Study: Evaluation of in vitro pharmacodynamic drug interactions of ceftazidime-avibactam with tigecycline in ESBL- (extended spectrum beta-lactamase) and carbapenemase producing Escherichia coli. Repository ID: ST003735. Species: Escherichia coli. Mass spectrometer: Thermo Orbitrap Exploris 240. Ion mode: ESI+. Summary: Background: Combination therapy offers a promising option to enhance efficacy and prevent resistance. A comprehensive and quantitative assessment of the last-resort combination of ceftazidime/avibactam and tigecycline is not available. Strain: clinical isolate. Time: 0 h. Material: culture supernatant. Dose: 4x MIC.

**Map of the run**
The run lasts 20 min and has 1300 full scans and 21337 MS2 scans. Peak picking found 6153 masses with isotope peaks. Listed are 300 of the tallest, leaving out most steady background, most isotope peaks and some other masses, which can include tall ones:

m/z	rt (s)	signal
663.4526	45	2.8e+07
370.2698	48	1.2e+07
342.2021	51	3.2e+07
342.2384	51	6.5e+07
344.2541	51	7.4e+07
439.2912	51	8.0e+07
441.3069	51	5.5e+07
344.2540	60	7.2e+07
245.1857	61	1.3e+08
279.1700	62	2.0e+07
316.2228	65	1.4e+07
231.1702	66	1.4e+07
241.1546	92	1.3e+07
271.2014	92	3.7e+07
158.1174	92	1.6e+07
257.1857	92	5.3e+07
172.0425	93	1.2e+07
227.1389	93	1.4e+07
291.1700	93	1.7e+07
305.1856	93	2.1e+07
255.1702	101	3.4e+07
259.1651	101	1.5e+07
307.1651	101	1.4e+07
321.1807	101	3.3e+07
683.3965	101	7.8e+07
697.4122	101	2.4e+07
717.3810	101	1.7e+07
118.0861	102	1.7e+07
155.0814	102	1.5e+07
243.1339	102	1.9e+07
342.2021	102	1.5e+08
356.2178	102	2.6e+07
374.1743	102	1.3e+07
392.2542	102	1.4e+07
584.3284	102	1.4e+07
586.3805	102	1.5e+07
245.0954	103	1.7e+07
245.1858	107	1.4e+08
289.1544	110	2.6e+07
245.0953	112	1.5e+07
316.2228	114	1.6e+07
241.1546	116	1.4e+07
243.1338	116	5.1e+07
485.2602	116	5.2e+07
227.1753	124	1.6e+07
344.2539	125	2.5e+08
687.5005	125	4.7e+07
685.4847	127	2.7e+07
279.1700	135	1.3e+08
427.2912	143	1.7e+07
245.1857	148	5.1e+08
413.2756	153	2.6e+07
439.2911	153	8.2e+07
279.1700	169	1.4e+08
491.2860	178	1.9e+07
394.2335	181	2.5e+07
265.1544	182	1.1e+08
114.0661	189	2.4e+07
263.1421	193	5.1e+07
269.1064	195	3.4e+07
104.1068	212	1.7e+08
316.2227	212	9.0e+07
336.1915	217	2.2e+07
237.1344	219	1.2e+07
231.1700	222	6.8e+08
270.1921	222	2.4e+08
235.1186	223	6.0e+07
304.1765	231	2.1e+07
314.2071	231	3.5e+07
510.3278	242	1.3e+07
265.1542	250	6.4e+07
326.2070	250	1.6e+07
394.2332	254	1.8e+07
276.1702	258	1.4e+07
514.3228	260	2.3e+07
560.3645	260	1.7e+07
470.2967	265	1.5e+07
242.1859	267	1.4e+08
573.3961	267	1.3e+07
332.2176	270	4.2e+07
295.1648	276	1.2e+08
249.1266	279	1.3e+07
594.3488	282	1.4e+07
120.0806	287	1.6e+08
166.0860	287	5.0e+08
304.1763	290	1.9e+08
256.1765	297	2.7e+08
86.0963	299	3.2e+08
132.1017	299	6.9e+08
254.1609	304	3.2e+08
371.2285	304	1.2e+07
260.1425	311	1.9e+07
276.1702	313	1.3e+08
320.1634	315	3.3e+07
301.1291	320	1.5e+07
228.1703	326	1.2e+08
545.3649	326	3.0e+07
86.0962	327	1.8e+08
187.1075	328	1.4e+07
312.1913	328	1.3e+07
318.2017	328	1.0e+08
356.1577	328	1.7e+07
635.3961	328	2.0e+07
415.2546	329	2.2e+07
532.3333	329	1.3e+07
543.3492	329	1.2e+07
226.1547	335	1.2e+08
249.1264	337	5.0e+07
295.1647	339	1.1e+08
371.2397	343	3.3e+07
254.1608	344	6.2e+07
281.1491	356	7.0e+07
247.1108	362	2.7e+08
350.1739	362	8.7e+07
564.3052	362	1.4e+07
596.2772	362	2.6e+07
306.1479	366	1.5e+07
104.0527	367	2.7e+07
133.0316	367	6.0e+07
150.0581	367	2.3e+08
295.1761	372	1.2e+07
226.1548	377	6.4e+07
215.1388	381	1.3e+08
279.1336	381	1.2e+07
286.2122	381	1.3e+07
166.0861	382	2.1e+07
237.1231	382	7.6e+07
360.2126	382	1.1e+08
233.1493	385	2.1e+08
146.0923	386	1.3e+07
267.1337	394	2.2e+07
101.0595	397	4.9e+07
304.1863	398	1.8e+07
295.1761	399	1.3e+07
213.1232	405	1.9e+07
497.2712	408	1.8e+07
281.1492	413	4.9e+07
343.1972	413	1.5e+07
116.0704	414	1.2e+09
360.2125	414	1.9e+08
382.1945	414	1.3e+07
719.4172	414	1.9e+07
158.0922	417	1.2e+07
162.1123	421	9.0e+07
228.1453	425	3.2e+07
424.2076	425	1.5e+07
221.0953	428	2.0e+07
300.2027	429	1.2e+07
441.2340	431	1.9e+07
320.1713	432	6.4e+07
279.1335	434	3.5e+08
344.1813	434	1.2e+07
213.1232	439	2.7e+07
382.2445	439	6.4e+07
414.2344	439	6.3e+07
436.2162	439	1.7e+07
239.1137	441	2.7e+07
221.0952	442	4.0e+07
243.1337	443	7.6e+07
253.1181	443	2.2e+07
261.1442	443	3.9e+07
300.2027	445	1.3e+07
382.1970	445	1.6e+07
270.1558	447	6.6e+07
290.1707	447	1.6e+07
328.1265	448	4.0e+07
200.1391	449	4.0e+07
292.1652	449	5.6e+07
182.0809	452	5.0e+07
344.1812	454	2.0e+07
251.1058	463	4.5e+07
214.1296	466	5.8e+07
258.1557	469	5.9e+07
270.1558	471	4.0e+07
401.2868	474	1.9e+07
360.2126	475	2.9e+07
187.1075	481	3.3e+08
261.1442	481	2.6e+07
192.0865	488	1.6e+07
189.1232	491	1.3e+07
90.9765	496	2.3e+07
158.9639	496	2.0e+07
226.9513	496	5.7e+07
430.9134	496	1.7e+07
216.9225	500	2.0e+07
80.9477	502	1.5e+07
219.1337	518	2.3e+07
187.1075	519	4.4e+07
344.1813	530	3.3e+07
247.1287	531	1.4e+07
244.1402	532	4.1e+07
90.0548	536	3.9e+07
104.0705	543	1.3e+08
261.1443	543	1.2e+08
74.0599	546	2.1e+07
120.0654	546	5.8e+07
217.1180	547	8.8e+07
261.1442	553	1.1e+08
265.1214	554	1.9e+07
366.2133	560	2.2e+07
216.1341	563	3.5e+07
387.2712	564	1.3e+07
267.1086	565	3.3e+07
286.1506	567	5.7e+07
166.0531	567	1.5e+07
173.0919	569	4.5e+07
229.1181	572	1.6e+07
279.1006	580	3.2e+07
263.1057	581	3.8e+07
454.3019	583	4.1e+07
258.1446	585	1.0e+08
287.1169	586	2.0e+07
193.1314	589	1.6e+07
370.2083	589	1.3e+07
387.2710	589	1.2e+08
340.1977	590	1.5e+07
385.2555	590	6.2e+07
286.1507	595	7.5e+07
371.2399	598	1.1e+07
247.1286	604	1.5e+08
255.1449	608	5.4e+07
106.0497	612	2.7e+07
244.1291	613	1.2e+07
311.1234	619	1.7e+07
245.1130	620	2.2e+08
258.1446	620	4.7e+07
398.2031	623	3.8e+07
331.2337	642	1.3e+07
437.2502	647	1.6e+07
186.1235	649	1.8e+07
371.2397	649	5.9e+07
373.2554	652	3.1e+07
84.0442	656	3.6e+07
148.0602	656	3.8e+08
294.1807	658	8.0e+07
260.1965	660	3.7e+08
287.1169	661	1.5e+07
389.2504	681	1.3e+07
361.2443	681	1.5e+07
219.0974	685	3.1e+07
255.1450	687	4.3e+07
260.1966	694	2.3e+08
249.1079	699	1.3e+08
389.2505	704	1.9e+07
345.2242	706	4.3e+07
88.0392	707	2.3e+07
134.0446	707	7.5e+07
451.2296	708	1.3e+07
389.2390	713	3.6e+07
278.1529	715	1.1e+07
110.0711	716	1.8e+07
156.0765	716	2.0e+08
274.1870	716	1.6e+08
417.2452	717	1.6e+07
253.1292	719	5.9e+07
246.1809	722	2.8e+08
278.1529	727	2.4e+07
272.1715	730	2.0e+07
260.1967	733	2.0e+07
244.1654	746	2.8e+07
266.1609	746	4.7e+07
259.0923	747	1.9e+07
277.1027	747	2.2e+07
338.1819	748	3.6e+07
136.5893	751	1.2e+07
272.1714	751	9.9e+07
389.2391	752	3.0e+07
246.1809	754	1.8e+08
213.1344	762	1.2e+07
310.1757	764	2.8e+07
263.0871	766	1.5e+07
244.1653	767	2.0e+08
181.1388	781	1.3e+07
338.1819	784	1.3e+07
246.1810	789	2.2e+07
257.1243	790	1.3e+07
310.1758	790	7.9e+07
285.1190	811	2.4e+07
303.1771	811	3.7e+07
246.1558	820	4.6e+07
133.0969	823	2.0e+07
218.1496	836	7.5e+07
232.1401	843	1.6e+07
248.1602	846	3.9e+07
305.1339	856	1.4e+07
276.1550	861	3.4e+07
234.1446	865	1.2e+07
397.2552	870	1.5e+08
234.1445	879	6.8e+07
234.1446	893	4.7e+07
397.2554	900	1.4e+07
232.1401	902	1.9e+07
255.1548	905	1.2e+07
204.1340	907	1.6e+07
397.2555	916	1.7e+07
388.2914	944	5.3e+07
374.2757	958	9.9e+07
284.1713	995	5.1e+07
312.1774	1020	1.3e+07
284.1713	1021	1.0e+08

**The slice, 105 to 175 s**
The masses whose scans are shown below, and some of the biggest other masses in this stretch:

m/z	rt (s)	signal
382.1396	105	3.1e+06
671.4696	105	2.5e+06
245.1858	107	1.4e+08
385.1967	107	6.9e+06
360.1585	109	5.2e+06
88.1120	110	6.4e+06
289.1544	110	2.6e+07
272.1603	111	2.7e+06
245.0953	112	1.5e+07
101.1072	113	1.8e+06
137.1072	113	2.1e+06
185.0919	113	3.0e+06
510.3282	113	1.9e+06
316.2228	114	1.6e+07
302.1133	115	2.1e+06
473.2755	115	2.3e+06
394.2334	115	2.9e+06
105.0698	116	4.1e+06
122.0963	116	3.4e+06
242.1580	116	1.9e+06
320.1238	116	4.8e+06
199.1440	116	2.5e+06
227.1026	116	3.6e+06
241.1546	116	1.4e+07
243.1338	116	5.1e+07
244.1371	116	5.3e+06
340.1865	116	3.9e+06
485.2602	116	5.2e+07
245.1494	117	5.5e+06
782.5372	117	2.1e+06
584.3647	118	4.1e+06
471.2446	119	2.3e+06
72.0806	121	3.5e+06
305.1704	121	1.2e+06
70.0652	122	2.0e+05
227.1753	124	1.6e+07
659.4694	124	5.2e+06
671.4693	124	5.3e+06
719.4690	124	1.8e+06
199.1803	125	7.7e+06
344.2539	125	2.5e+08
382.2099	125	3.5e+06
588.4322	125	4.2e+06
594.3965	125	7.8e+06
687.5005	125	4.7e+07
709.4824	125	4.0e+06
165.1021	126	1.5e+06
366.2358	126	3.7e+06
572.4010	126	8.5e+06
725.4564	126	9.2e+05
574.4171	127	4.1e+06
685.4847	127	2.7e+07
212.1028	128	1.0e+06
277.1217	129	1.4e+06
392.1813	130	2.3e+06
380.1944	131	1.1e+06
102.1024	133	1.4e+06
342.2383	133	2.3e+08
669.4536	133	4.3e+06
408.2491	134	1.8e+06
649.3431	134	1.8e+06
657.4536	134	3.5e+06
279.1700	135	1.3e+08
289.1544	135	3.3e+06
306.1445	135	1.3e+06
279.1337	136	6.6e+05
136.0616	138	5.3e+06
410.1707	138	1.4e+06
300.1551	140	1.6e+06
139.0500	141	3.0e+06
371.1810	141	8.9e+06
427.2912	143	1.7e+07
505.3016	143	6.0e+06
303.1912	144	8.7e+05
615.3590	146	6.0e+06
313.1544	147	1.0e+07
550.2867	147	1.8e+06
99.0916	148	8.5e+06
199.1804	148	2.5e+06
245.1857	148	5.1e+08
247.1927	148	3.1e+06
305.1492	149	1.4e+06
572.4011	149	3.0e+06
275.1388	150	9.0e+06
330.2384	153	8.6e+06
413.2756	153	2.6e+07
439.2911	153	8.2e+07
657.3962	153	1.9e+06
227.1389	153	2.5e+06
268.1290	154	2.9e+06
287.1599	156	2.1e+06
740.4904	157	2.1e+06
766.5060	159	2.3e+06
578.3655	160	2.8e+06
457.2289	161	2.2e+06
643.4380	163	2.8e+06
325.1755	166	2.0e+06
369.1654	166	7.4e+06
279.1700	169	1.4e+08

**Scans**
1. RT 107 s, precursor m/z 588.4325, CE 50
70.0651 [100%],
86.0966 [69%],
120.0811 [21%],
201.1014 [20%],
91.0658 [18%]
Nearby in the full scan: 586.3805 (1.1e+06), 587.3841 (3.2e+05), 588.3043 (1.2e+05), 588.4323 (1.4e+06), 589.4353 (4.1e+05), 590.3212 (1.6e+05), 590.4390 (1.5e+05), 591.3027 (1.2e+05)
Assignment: Fragments with one fitting formula: 120.0811 C8H10N+, 86.0966 C5H12N+, 70.0651 C4H8N+.

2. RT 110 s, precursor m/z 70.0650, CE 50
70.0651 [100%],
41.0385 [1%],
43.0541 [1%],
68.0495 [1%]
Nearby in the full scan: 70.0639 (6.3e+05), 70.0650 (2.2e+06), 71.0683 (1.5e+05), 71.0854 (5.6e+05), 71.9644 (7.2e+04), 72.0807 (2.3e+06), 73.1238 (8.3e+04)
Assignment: Composition C4H8N+; not identified further. (p = 0.99).
Peak formulas, by exact mass: 41.0385 C3H5+ loss of CH3N; 43.0541 C3H7+ loss of HCN; 70.0651 C4H8N+ precursor

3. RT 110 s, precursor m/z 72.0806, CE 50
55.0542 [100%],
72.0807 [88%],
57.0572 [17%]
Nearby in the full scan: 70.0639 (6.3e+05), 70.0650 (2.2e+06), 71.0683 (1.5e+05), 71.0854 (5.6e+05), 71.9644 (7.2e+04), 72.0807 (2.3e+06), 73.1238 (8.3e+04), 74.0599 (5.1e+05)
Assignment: Composition C4H10N+; not identified further. May be an in-source fragment. (p = 1.00).
Peak formulas, by exact mass: 55.0542 C4H7+ loss of NH3; 72.0807 C4H10N+ precursor

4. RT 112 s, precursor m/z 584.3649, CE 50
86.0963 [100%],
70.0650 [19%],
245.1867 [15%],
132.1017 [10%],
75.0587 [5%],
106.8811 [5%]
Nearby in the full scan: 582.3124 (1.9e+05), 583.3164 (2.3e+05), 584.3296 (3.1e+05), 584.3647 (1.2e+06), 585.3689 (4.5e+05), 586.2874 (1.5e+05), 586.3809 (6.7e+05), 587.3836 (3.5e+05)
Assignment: Tentative composition C28H50N5O8+. (p = 0.59).
Peak formulas, by exact mass: 70.0650 C4H8N+; 86.0963 C5H12N+; 132.1017 C6H14NO2+; 245.1867 C12H25N2O3+

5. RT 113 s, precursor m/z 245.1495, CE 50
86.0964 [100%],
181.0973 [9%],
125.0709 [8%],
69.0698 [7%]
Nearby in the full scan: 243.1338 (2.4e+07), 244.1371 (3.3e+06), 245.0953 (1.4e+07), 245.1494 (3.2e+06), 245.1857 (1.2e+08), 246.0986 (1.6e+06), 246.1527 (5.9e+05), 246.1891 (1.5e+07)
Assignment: Ion C11H21N2O4+, likely [M+H]+ of C11H20N2O4; structure open. (p = 0.89) Likely class: Carboxylic acids and derivatives. The spectrum may be mixed.
Peak formulas, by exact mass: 69.0698 C5H9+ loss of C6H12N2O4; 86.0964 C5H12N+ loss of C6H9NO4; 125.0709 C6H9N2O+ loss of C5H12O3; 181.0973 C9H13N2O2+

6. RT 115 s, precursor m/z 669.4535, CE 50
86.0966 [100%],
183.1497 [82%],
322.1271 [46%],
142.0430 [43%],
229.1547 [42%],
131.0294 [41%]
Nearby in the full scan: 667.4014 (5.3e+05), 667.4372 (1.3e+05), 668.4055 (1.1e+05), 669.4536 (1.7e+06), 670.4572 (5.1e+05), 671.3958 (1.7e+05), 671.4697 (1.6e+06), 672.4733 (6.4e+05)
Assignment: Tentative composition C33H61N6O8+. This scan alone may not settle the call. (p = 0.71).
Peak formulas, by exact mass: 86.0966 C5H12N+; 183.1497 C10H19N2O+; 229.1547 C11H21N2O3+; 322.1271 C14H18N4O5+•

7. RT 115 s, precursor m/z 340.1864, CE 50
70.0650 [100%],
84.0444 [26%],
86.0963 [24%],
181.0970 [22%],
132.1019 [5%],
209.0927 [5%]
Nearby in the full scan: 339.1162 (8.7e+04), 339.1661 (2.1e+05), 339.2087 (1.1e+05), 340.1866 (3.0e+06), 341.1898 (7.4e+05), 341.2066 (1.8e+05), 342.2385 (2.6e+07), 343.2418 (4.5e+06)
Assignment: [M+H]+ of C16H25N3O5; a weak lead is CCC(C)C(NC(=O)C1CCC(=O)N1)C(=O)N1CCCC1C(=O)O or something close to it. (p = 0.51).
Chance of each structure for C16H25N3O5 [M+H]+: CCC(C)C(NC(=O)C1CCC(=O)N1)C(=O)N1CCCC1C(=O)O 0.06; CC(C)CC(NC(=O)C1CCCN1C(=O)C1CCC(=O)N1)C(=O)O (in silico) 0.03; CCC(C)C(NC(=O)C1CCCN1C(=O)C1CCC(=O)N1)C(=O)O (in silico) 0.03; none of these 0.88
Peak formulas, by exact mass: 70.0650 C4H8N+; 84.0444 C4H6NO+; 86.0963 C5H12N+; 132.1019 C6H14NO2+; 181.0970 C9H13N2O2+ loss of C7H13NO3; 209.0927 C10H13N2O3+ loss of C6H13NO2

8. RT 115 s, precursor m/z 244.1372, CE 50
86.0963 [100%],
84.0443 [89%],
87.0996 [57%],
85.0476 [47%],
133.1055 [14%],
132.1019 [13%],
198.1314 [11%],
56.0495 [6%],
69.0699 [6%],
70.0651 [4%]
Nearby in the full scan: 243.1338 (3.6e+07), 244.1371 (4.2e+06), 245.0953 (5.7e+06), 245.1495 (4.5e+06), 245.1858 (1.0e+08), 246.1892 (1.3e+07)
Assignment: Tentative composition C11H19N2O4+. The selected precursor is its M+1 isotope peak. (p = 0.87)

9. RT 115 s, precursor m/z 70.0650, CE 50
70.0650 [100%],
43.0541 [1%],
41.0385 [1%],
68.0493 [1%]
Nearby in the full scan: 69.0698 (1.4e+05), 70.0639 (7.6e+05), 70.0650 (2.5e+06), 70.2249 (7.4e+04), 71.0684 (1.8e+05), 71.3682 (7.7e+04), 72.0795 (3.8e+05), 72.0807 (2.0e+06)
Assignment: Composition C4H8N+; not identified further. May be an in-source fragment. (p = 0.99).
Peak formulas, by exact mass: 41.0385 C3H5+ loss of CH3N; 43.0541 C3H7+ loss of HCN; 70.0650 C4H8N+ precursor

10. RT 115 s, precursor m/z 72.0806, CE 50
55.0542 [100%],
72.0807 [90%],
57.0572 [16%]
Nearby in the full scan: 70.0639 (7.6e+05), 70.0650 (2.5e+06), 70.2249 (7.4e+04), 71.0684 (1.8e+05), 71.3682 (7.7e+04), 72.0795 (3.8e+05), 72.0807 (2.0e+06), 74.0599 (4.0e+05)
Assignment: Composition C4H10N+; not identified further. (p = 1.00).
Peak formulas, by exact mass: 55.0542 C4H7+ loss of NH3; 72.0807 C4H10N+ precursor

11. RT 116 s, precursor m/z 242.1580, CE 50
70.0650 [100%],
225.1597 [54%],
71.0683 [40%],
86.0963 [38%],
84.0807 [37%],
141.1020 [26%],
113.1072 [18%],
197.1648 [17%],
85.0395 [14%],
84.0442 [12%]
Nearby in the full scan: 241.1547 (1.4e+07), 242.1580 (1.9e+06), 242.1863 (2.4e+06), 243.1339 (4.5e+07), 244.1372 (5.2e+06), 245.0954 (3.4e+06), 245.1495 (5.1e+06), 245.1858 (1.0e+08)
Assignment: Tentative composition C12H21N2O3+. The selected precursor is its M+1 isotope peak. (p = 0.88) The spectrum may be mixed.

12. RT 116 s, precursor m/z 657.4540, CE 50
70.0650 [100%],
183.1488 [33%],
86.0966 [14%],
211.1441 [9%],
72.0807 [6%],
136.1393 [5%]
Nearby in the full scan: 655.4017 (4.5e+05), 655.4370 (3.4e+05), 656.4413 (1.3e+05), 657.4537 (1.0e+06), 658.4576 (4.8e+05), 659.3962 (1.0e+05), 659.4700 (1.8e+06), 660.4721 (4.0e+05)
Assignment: Fragments with one fitting formula: 86.0966 C5H12N+, 72.0807 C4H10N+, 70.0650 C4H8N+.

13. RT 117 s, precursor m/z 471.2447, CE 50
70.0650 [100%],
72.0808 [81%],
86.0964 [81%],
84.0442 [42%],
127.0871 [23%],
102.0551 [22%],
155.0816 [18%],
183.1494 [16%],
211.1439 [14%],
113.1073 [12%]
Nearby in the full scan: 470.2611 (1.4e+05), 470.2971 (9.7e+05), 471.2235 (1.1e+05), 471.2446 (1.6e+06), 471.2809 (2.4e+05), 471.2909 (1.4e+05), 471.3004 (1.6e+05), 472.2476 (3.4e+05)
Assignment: Ion C21H35N4O8+, likely [M+H]+ of C21H34N4O8; structure open. (p = 0.87).
Chance of each structure for C21H34N4O8 [M+H]+: CCC(C)C(NC(=O)C1CCC(=O)N1)C(=O)NC(C(=O)NC(CCC(=O)O)C(=O)O)C(C)C (in silico) 0.15; CC(C)CC(NC(=O)C1CCC(=O)N1)C(=O)NC(C(=O)NC(CCC(=O)O)C(=O)O)C(C)C (in silico) 0.03; none of these 0.82
Peak formulas, by exact mass: 70.0650 C4H8N+; 72.0808 C4H10N+; 84.0442 C4H6NO+; 86.0964 C5H12N+; 102.0551 C4H8NO2+; 113.1073 C6H13N2+; 127.0871 C6H11N2O+; 155.0816 C7H11N2O2+; 183.1494 C10H19N2O+; 211.1439 C11H19N2O2+

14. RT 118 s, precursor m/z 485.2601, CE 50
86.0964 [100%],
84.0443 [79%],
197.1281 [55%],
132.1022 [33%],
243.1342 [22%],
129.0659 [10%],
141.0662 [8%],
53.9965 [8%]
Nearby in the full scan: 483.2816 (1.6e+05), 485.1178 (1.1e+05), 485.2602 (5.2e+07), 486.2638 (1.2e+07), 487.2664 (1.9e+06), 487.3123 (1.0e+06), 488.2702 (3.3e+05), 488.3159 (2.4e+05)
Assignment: Tentative composition C22H37N4O8+. (p = 0.90).
Peak formulas, by exact mass: 53.9965 C2NO+; 84.0443 C4H6NO+; 86.0964 C5H12N+; 129.0659 C5H9N2O2+; 132.1022 C6H14NO2+; 141.0662 C6H9N2O2+; 197.1281 C10H17N2O2+; 243.1342 C11H19N2O4+

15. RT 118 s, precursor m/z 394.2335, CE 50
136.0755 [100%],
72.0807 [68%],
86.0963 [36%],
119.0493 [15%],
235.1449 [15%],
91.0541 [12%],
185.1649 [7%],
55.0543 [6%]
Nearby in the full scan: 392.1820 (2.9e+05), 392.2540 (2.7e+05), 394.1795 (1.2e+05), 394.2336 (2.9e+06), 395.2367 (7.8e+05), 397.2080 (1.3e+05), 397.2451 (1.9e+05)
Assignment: [M+H]+ of C20H31N3O5; a weak lead is Tyr-Val-Leu, CC(C)CC(NC(=O)C(NC(=O)C(N)Cc1ccc(O)cc1)C(C)C)C(=O)O or something close to it. (p = 0.52).
Chance of each structure for C20H31N3O5 [M+H]+: Tyr-Val-Leu, CC(C)CC(NC(=O)C(NC(=O)C(N)Cc1ccc(O)cc1)C(C)C)C(=O)O 0.25; Tyr-Val-Ile, CCC(C)C(NC(=O)C(NC(=O)C(N)Cc1ccc(O)cc1)C(C)C)C(=O)O 0.07; none of these 0.68
Peak formulas, by exact mass: 55.0543 C4H7+; 72.0807 C4H10N+; 86.0963 C5H12N+; 91.0541 C7H7+; 119.0493 C8H7O+; 136.0755 C8H10NO+; 185.1649 C10H21N2O+

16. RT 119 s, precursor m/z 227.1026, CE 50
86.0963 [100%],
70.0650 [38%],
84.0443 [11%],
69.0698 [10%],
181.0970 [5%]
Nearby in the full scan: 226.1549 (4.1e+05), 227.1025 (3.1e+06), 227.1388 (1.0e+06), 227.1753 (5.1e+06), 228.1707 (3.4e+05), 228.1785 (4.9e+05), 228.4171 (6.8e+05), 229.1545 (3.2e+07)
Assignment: Ion C10H15N2O4+, likely [M+H]+ of C10H14N2O4; structure open. (p = 0.78) Likely class: Carboxylic acids and derivatives. The spectrum may be mixed.
Chance of each structure for C10H14N2O4 [M+H]+: Cyclo(Pro-Glu), O=C(O)CCC1NC(=O)C2CCCN2C1=O 0.24; Pelopurin B, O=C1N2CCCC2(O)C(=O)N2CCCC12O 0.03; none of these 0.73
Peak formulas, by exact mass: 69.0698 C5H9+ loss of C5H6N2O4; 70.0650 C4H8N+ loss of C6H7NO4; 84.0443 C4H6NO+ loss of C6H9NO3; 86.0963 C5H12N+ loss of C5H3NO4; 181.0970 C9H13N2O2+ loss of CH2O2

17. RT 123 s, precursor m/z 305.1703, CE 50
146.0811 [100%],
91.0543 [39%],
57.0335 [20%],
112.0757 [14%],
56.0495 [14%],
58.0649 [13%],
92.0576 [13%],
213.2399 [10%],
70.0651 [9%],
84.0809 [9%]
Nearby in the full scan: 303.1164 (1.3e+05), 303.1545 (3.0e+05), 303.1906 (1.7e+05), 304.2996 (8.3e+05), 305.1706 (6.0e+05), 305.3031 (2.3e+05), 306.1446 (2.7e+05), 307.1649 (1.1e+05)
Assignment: Tentative composition C13H25N2O6+. Another ion of the same compound would help confirm this. (p = 0.83).
Peak formulas, by exact mass: 56.0495 C3H6N+; 57.0335 C3H5O+; 58.0649 C3H8N+; 70.0651 C4H8N+; 84.0809 C5H10N+; 91.0543 C7H7+; 112.0757 C6H10NO+ loss of C7H15NO5; 146.0811 C6H12NO3+ loss of C7H13NO3

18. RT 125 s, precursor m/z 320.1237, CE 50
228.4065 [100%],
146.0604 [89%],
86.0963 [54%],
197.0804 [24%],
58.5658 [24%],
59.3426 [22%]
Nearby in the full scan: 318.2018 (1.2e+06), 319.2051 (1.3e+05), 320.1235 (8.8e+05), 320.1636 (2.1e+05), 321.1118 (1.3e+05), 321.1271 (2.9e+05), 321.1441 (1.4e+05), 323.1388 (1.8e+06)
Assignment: Tentative composition C15H18N3O5+. (p = 0.68).
Peak formulas, by exact mass: 86.0963 C5H12N+; 146.0604 C9H8NO+ loss of C6H10N2O4; 197.0804 C10H13O4+ loss of C5H5N3O

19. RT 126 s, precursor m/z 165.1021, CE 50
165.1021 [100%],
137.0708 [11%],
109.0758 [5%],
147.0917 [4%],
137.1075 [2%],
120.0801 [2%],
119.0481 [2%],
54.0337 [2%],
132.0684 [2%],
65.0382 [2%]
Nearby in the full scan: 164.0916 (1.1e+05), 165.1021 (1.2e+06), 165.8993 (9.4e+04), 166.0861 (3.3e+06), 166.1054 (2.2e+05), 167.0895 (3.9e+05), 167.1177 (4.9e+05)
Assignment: Ion C9H13N2O+, likely [M+H]+ of C9H12N2O; structure open. (p = 0.83).
Peak formulas, by exact mass: 54.0337 C3H4N+ loss of C6H9NO; 65.0382 C5H5+ loss of C4H8N2O; 109.0758 C6H9N2+ loss of C3H4O; 119.0481 C8H7O+ loss of CH6N2; 120.0801 C8H10N+ loss of CH3NO; 132.0684 C8H8N2+•; 137.0708 C7H9N2O+ loss of C2H4; 137.1075 C8H13N2+ loss of CO; 147.0917 C9H11N2+ loss of H2O; 165.1021 C9H13N2O+ precursor

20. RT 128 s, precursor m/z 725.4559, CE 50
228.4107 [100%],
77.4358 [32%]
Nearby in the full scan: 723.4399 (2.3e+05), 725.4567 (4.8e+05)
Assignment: Tentative composition C34H66KN6O8+. Another ion of the same compound would help confirm this. Much of the strong signal is not assigned to this ion.

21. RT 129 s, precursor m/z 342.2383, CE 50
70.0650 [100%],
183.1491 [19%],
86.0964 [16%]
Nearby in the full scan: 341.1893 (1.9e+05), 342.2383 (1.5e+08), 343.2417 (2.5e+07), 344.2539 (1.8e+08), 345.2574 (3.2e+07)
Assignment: Composition C17H32N3O4+; not identified further. (p = 1.00). Likely class: Carboxylic acids and derivatives.
Peak formulas, by exact mass: 70.0650 C4H8N+; 86.0964 C5H12N+; 183.1491 C10H19N2O+ loss of C7H13NO3

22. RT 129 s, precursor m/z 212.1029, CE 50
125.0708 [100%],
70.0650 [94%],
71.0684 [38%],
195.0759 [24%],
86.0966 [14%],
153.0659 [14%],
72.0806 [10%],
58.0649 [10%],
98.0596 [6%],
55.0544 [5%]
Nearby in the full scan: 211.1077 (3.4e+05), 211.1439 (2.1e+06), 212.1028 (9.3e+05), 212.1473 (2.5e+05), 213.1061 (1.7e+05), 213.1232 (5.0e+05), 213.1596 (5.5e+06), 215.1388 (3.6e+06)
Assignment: Composition C9H14N3O3+; not identified further. (p = 1.00). Likely class: Carboxylic acids and derivatives.
Chance of each structure for C9H13N3O3 [M+H]+: NC(=O)CC1NC(=O)C2CCCN2C1=O (in silico) 0.13; none of these 0.87
Peak formulas, by exact mass: 55.0544 C4H7+ loss of C5H7N3O3; 58.0649 C3H8N+ loss of C6H6N2O3; 70.0650 C4H8N+ loss of C5H6N2O3; 72.0806 C4H10N+ loss of C5H4N2O3; 86.0966 C5H12N+ loss of C4H2N2O3; 98.0596 C5H8NO+ loss of C4H6N2O2; 125.0708 C6H9N2O+ loss of C3H5NO2; 153.0659 C7H9N2O2+ loss of C2H5NO; 195.0759 C9H11N2O3+ loss of NH3

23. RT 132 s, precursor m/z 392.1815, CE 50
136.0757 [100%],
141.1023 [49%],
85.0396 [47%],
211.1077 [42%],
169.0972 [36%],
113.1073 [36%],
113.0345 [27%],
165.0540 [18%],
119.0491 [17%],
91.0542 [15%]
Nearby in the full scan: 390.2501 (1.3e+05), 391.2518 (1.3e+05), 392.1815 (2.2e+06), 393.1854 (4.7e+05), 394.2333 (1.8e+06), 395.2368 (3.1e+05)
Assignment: Ion C19H26N3O6+, likely [M+H]+ of C19H25N3O6; structure open. (p = 0.98). Likely class: Carboxylic acids and derivatives.
Chance of each structure for C19H25N3O6 [M+H]+: CC(C)CC1NC(=O)C(CC(=O)NC(Cc2ccc(O)cc2)C(=O)O)NC1=O (in silico) 0.20; none of these 0.80
Peak formulas, by exact mass: 85.0396 C3H5N2O+; 91.0542 C7H7+; 113.0345 C4H5N2O2+; 113.1073 C6H13N2+; 119.0491 C8H7O+; 136.0757 C8H10NO+; 141.1023 C7H13N2O+; 165.0540 C9H9O3+; 169.0972 C8H13N2O2+; 211.1077 C10H15N2O3+ loss of C9H11NO3

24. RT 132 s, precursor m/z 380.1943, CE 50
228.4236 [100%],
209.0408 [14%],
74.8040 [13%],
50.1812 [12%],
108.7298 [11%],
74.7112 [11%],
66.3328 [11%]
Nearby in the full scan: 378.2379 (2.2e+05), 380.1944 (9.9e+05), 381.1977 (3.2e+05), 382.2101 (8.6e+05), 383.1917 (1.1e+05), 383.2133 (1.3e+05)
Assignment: Composition C17H31KN3O4+; not identified further. Another ion of the same compound would help confirm this. Much of the strong signal is not assigned to this ion.

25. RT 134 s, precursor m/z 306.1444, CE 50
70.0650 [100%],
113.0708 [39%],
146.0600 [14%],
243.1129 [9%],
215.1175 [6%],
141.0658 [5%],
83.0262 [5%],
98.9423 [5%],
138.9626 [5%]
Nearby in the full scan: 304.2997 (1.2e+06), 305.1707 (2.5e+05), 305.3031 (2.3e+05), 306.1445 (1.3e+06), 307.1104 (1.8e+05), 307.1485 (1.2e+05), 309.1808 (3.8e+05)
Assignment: Ion C15H20N3O4+, likely [M+H]+ of C15H19N3O4; structure open. (p = 0.99). Likely class: Carboxylic acids and derivatives.
Chance of each structure for C15H19N3O4 [M+H]+: NC(=O)N1CCCC1C(=O)NC(Cc1ccccc1)C(=O)O (in silico) 0.13; none of these 0.87
Peak formulas, by exact mass: 70.0650 C4H8N+; 113.0708 C5H9N2O+ loss of C10H11NO3; 141.0658 C6H9N2O2+ loss of C9H11NO2; 146.0600 C9H8NO+ loss of C6H12N2O3; 215.1175 C13H15N2O+ loss of C2H5NO3; 243.1129 C14H15N2O2+ loss of CH5NO2

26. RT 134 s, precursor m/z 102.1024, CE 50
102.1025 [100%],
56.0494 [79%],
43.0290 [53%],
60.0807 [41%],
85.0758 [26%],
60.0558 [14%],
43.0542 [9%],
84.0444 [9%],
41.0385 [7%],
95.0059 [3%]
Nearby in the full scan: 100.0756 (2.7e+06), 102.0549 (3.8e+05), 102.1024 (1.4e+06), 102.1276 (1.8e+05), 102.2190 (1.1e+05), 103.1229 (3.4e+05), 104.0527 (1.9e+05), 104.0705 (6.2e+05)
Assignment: Ion C4H12N3+, likely [M+H]+ of C4H11N3; structure open. (p = 0.99). Likely class: Organonitrogen compounds.
Chance of each structure for C4H11N3 [M+H]+: 2-propylguanidine, CCCN=C(N)N 0.31; none of these 0.69
Peak formulas, by exact mass: 41.0385 C3H5+ loss of CH7N3; 43.0542 C3H7+ loss of CH5N3; 56.0494 C3H6N+ loss of CH6N2; 60.0807 C3H10N+ loss of CH2N2; 85.0758 C4H9N2+ loss of NH3; 102.1025 C4H12N3+ precursor

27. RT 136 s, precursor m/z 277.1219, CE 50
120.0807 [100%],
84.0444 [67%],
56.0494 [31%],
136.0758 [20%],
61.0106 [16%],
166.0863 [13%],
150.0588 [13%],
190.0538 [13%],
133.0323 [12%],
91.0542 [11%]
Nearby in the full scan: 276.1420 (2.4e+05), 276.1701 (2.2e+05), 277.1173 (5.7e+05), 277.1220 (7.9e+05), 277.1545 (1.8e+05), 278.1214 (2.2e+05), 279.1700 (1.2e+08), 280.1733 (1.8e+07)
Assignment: Tentative composition C11H21N2O4S+. (p = 0.65).
Chance of each structure for C11H20N2O4S [M+H]+: CCC(=O)NC(C)C(=O)NC(CCSC)C(=O)O 0.11; CCC(NC(C)=O)C(=O)NC(CCSC)C(=O)O (in silico) 0.04; none of these 0.85
Peak formulas, by exact mass: 56.0494 C3H6N+; 61.0106 C2H5S+; 84.0444 C4H6NO+ loss of C7H15NO3S; 91.0542 C7H7+; 120.0807 C8H10N+; 133.0323 C5H9O2S+ loss of C6H12N2O2; 136.0758 C8H10NO+; 150.0588 C5H12NO2S+ loss of C6H9NO2; 166.0863 C9H12NO2+; 190.0538 C7H12NO3S+ loss of C4H9NO

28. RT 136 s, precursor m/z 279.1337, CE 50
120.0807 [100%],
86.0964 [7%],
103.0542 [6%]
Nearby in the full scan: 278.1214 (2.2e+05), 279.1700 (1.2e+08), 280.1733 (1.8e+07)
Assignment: Ion C14H19N2O4+, likely [M+H]+ of C14H18N2O4; structure open. (p = 0.98). Likely class: Carboxylic acids and derivatives.
Chance of each structure for C14H18N2O4 [M+H]+: 2-(2-acetamidopropanoylamino)-3-phenylpropanoic acid, CC(=O)NC(C)C(=O)NC(Cc1ccccc1)C(=O)O 0.08; NC(Cc1ccccc1)C(=O)N1CC(O)CC1C(=O)O 0.05; 2-[[(2S)-2-acetamido-3-phenylpropanoyl]amino]propanoic acid, CC(=O)NC(Cc1ccccc1)C(=O)NC(C)C(=O)O 0.03; none of these 0.84
Peak formulas, by exact mass: 86.0964 C5H12N+ loss of C9H7NO4; 103.0542 C8H7+ loss of C6H12N2O4; 120.0807 C8H10N+ loss of C6H9NO4

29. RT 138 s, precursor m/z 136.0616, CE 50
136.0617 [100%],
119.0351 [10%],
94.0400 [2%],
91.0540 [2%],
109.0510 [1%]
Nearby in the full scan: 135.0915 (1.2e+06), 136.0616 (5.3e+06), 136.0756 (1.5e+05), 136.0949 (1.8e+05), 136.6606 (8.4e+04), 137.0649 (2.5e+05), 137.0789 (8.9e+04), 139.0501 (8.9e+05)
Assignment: Composition C5H6N5+; not identified further. (p = 1.00). Likely class: Imidazopyrimidines.
Peak formulas, by exact mass: 94.0400 C4H4N3+ loss of CH2N2; 109.0510 C4H5N4+ loss of HCN; 119.0351 C5H3N4+ loss of NH3; 136.0617 C5H6N5+ precursor

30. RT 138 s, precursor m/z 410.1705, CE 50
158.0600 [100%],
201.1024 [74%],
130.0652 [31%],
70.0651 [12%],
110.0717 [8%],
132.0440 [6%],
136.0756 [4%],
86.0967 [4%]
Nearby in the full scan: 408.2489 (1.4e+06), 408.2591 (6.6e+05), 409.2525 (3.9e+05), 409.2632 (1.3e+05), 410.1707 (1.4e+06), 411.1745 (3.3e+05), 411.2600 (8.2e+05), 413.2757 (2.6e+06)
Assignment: Ion C22H24N3O5+, likely [M+H]+ of C22H23N3O5; structure open. (p = 0.75).
Peak formulas, by exact mass: 70.0651 C4H8N+; 86.0967 C5H12N+; 110.0717 C5H8N3+; 130.0652 C9H8N+; 132.0440 C8H6NO+; 136.0756 C8H10NO+; 158.0600 C10H8NO+; 201.1024 C12H13N2O+

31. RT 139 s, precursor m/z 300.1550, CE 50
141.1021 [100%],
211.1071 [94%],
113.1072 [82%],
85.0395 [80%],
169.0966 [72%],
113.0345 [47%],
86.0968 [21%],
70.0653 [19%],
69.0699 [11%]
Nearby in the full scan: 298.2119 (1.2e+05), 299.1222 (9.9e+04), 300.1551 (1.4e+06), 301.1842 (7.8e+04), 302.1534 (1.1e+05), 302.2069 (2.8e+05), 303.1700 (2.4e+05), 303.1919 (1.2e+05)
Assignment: Ion C13H22N3O5+, likely [M+H]+ of C13H21N3O5; structure open. (p = 0.92). Likely class: Carboxylic acids and derivatives.
Peak formulas, by exact mass: 69.0699 C5H9+; 70.0653 C4H8N+; 85.0395 C3H5N2O+; 86.0968 C5H12N+; 113.0345 C4H5N2O2+ loss of C9H17NO3; 113.1072 C6H13N2+ loss of C7H9NO5; 141.1021 C7H13N2O+ loss of C6H9NO4; 169.0966 C8H13N2O2+ loss of C5H9NO3; 211.1071 C10H15N2O3+ loss of C3H7NO2

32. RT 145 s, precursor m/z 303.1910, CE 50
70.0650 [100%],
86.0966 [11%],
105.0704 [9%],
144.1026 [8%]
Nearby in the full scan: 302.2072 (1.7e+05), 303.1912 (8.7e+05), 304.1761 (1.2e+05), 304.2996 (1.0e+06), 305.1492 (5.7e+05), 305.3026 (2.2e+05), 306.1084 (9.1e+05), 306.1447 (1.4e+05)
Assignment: Ion C14H27N2O5+, likely [M+H]+ of C14H26N2O5; structure open. (p = 0.97). Likely class: Carboxylic acids and derivatives.
Peak formulas, by exact mass: 70.0650 C4H8N+; 86.0966 C5H12N+; 105.0704 C8H9+; 144.1026 C7H14NO2+ loss of C7H13NO3

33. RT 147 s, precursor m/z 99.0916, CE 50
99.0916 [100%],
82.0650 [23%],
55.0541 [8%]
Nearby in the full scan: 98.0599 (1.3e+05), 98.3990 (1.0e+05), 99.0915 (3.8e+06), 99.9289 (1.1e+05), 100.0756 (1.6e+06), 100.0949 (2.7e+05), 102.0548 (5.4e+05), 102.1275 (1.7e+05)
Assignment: Composition C5H11N2+; not identified further. (p = 1.00). Likely class: Organonitrogen compounds.
Chance of each structure for C5H10N2 [M+H]+: 5-aminopentanenitrile, N#CCCCCN 0.44; none of these 0.56
Peak formulas, by exact mass: 55.0541 C4H7+ loss of CH4N2; 82.0650 C5H8N+ loss of NH3; 99.0916 C5H11N2+ precursor

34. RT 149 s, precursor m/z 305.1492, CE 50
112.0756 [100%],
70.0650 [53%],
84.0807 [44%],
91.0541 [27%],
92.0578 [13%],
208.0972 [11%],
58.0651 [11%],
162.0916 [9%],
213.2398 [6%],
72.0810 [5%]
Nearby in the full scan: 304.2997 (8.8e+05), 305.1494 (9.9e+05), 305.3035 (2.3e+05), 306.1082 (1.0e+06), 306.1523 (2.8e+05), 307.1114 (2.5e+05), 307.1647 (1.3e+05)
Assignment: Ion C16H21N2O4+, likely [M+H]+ of C16H20N2O4; structure open. (p = 0.81). Likely class: Carboxylic acids and derivatives.
Peak formulas, by exact mass: 58.0651 C3H8N+; 70.0650 C4H8N+; 72.0810 C4H10N+; 84.0807 C5H10N+; 91.0541 C7H7+; 112.0756 C6H10NO+ loss of C10H11NO3; 162.0916 C10H12NO+ loss of C6H9NO3; 208.0972 C11H14NO3+ loss of C5H7NO

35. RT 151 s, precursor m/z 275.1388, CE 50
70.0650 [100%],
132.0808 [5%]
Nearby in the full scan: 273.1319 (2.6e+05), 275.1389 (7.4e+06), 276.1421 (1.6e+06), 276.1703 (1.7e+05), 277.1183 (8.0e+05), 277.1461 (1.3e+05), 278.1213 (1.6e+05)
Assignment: Ion C15H19N2O3+, likely [M+H]+ of C15H18N2O3; structure open. (p = 0.97). Likely class: Carboxylic acids and derivatives.
Chance of each structure for C15H18N2O3 [M+H]+: O=C(O)C1Cc2ccccc2CN1C(=O)C1CCCN1 0.32; O=C(NC1(C(=O)O)Cc2ccccc2C1)C1CCCN1 (in silico) 0.05; O=C(O)C1c2ccccc2CCN1C(=O)C1CCCN1 0.04; none of these 0.59
Peak formulas, by exact mass: 70.0650 C4H8N+; 132.0808 C9H10N+ loss of C6H9NO3

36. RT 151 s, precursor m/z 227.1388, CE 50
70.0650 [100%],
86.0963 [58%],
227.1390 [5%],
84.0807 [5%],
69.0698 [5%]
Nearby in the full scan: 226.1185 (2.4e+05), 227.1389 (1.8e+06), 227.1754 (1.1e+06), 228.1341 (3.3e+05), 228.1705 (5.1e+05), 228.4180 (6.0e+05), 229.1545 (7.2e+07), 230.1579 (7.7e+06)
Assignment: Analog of Pro-ile (CCC(C)C(NC(=O)C1CCCN1)C(=O)O); mass difference -2.0157, -H2. Formula C11H18N2O3, [M+H]+. The formula is firmer than the structure.
Peak formulas, by exact mass: 69.0698 C5H9+ loss of C6H10N2O3; 70.0650 C4H8N+ loss of C7H11NO3; 84.0807 C5H10N+ loss of C6H9NO3; 86.0963 C5H12N+ loss of C6H7NO3; 227.1390 C11H19N2O3+ precursor

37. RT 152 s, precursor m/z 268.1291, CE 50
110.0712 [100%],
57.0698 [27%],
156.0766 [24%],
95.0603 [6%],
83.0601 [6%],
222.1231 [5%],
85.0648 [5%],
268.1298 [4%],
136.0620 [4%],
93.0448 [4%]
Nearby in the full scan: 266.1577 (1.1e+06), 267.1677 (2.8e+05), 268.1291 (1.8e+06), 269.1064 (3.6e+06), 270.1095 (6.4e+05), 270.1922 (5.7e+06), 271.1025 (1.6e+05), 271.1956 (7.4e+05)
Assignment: Ion C12H18N3O4+, likely [M+H]+ of C12H17N3O4; structure open. (p = 0.95). Likely class: Carboxylic acids and derivatives.
Peak formulas, by exact mass: 57.0698 C4H9+; 83.0601 C4H7N2+ loss of C8H11NO4; 85.0648 C5H9O+ loss of C7H9N3O3; 93.0448 C5H5N2+ loss of C7H13NO4; 95.0603 C5H7N2+ loss of C7H11NO4; 110.0712 C5H8N3+ loss of C7H10O4; 156.0766 C6H10N3O2+ loss of C6H8O2; 222.1231 C11H16N3O2+ loss of CH2O2; 268.1298 C12H18N3O4+ precursor

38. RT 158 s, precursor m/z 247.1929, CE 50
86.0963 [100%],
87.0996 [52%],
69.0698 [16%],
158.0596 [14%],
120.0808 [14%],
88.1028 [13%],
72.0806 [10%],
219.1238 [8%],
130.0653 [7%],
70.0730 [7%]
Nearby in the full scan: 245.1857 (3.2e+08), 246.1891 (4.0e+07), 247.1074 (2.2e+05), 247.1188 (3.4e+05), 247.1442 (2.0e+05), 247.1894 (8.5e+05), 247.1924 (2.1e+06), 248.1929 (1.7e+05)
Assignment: Tentative composition C12H25N2O3+. The selected precursor is its M+2 isotope peak. (p = 0.65)

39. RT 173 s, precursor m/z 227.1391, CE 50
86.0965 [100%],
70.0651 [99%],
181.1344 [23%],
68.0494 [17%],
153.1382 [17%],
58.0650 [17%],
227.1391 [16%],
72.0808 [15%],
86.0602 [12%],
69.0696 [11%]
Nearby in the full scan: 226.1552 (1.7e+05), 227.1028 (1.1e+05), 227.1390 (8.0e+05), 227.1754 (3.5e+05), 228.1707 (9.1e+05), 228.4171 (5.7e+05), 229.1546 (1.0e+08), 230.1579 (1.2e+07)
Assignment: Ion C11H19N2O3+, likely [M+H]+ of C11H18N2O3; structure open. (p = 0.90). Likely class: Carboxylic acids and derivatives.
Chance of each structure for C11H18N2O3 [M+H]+: CCC(C)C1NC(=O)C2C(O)CCN2C1=O 0.08; CCC(C)C1NC(=O)C2CCC(O)N2C1=O 0.05; cyclo(2-Hydroxy-Pro-Leu), CC(C)CC1NC(=O)C2(O)CCCN2C1=O 0.04; Staphyloamide A, CCC(C)C1NC(=O)C2(O)CCCN2C1=O 0.04; CC(C)CC1NC(=O)C2C(O)CCN2C1=O 0.03; none of these 0.76
Peak formulas, by exact mass: 58.0650 C3H8N+ loss of C8H11NO3; 68.0494 C4H6N+ loss of C7H13NO3; 69.0696 C5H9+ loss of C6H10N2O3; 70.0651 C4H8N+ loss of C7H11NO3; 72.0808 C4H10N+ loss of C7H9NO3; 86.0602 C4H8NO+ loss of C7H11NO2; 86.0965 C5H12N+ loss of C6H7NO3; 153.1382 C9H17N2+ loss of C2H2O3; 227.1391 C11H19N2O3+ precursor

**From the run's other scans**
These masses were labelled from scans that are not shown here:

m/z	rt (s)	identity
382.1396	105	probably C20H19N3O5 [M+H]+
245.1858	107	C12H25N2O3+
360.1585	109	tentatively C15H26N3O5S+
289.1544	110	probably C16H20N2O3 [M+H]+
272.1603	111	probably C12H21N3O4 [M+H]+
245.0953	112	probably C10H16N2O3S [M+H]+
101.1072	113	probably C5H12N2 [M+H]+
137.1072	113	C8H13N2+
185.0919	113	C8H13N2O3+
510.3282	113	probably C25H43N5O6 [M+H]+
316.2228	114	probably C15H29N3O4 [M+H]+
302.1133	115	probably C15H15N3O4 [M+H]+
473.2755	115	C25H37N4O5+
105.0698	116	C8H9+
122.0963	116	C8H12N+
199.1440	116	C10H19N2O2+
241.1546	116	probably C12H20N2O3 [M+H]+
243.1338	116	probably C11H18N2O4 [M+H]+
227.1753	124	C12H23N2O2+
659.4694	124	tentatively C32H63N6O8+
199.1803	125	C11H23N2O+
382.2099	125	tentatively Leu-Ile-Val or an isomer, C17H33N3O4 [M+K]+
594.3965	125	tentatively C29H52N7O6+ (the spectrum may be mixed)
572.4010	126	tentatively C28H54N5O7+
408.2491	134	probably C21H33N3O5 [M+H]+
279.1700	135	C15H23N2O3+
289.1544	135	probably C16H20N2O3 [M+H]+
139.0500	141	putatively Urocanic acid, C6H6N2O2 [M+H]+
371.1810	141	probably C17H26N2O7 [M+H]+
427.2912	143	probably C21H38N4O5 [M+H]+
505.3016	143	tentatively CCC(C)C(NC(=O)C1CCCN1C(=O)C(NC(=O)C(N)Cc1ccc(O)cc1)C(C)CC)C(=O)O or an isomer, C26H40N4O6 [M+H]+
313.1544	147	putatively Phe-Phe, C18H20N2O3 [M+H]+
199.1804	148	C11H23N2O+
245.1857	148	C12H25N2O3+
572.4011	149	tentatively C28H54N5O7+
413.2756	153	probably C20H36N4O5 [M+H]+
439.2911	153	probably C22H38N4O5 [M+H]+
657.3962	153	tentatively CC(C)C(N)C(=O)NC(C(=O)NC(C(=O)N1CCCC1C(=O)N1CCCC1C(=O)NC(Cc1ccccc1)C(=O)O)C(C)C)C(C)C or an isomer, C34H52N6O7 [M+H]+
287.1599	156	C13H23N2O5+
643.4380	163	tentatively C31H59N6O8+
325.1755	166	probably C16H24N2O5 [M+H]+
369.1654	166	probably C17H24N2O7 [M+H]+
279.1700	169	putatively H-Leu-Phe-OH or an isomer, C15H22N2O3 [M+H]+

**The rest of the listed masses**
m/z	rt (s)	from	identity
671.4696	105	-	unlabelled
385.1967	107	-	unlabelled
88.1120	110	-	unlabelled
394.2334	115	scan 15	tentatively Tyr-Val-Leu or an isomer, C20H31N3O5 [M+H]+
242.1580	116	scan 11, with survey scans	probably an isotope peak of 241.1546
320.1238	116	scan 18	tentatively C15H18N3O5+
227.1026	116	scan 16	probably C10H14N2O4 [M+H]+ (the spectrum may be mixed)
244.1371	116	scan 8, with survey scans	probably an isotope peak of 243.1338
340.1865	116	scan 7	tentatively CCC(C)C(NC(=O)C1CCC(=O)N1)C(=O)N1CCCC1C(=O)O or an isomer, C16H25N3O5 [M+H]+
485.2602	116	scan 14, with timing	probably [2M+H]+ of the molecule that gives 243.1338 (C11H18N2O4)
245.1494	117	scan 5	probably C11H20N2O4 [M+H]+ (the spectrum may be mixed)
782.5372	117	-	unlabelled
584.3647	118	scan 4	tentatively C28H50N5O8+
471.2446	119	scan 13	probably C21H34N4O8 [M+H]+
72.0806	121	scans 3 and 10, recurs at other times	C4H10N+ (perhaps background, or a peak's tail)
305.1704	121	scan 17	tentatively C13H25N2O6+
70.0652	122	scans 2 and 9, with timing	C4H8N+, probably an in-source fragment of the molecule that gives 471.2446 (C21H34N4O8)
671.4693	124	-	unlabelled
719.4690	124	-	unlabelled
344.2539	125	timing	probably [M+H]+ of the molecule that gives 382.2099 (tentatively Leu-Ile-Val or an isomer)
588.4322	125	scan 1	unlabelled
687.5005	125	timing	probably [M+H]+ of the molecule that gives 725.4564 (tentatively C34H66N6O8)
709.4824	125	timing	probably [2M+Na]+ of the molecule that gives 382.2099 (tentatively Leu-Ile-Val or an isomer)
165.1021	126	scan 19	probably C9H12N2O [M+H]+
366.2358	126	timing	probably [M+Na]+ of the molecule that gives 382.2099 (tentatively Leu-Ile-Val or an isomer)
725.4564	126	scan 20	tentatively C34H66KN6O8+ (the spectrum may be mixed), which with 687.5005 fits [M+K]+ of C34H66N6O8
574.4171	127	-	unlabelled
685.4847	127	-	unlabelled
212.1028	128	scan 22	C9H14N3O3+
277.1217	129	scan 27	tentatively C11H21N2O4S+
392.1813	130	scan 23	probably C19H25N3O6 [M+H]+
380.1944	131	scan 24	probably C17H31KN3O4+ (the spectrum may be mixed)
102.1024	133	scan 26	probably C4H11N3 [M+H]+
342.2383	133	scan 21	C17H32N3O4+
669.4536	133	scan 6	tentatively C33H61N6O8+
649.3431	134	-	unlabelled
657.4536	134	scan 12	unlabelled
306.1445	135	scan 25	probably C15H19N3O4 [M+H]+
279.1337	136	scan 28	probably C14H18N2O4 [M+H]+
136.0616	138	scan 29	C5H6N5+
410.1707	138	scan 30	probably C22H23N3O5 [M+H]+
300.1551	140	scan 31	probably C13H21N3O5 [M+H]+
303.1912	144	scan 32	probably C14H26N2O5 [M+H]+
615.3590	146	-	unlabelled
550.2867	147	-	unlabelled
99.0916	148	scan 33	C5H11N2+
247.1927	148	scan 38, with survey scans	probably an isotope peak of 245.1857
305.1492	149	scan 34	probably C16H20N2O4 [M+H]+
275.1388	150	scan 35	probably C15H18N2O3 [M+H]+
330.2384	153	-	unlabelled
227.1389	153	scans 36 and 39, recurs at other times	probably C11H18N2O3 [M+H]+ (perhaps background, or a peak's tail)
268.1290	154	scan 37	probably C12H17N3O4 [M+H]+
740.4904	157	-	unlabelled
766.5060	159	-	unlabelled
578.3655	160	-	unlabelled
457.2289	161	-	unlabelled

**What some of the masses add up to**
- At 116 s, 2 masses probably come from one molecule, C11H18N2O4: 243.1338 [M+H]+ and 485.2602 [2M+H]+.
- At 119 s, 2 masses probably come from one molecule, C21H34N4O8: 471.2446 [M+H]+ and 70.0652 fragment.
- At 125 s, 4 masses probably come from one molecule, tentatively Leu-Ile-Val or an isomer (C17H33N3O4): 382.2099 [M+K]+, 344.2539 [M+H]+, 366.2358 [M+Na]+ and 709.4824 [2M+Na]+.
- At 126 s, 2 masses probably come from one molecule, C34H66N6O8: 725.4564 [M+K]+ and 687.5005 [M+H]+.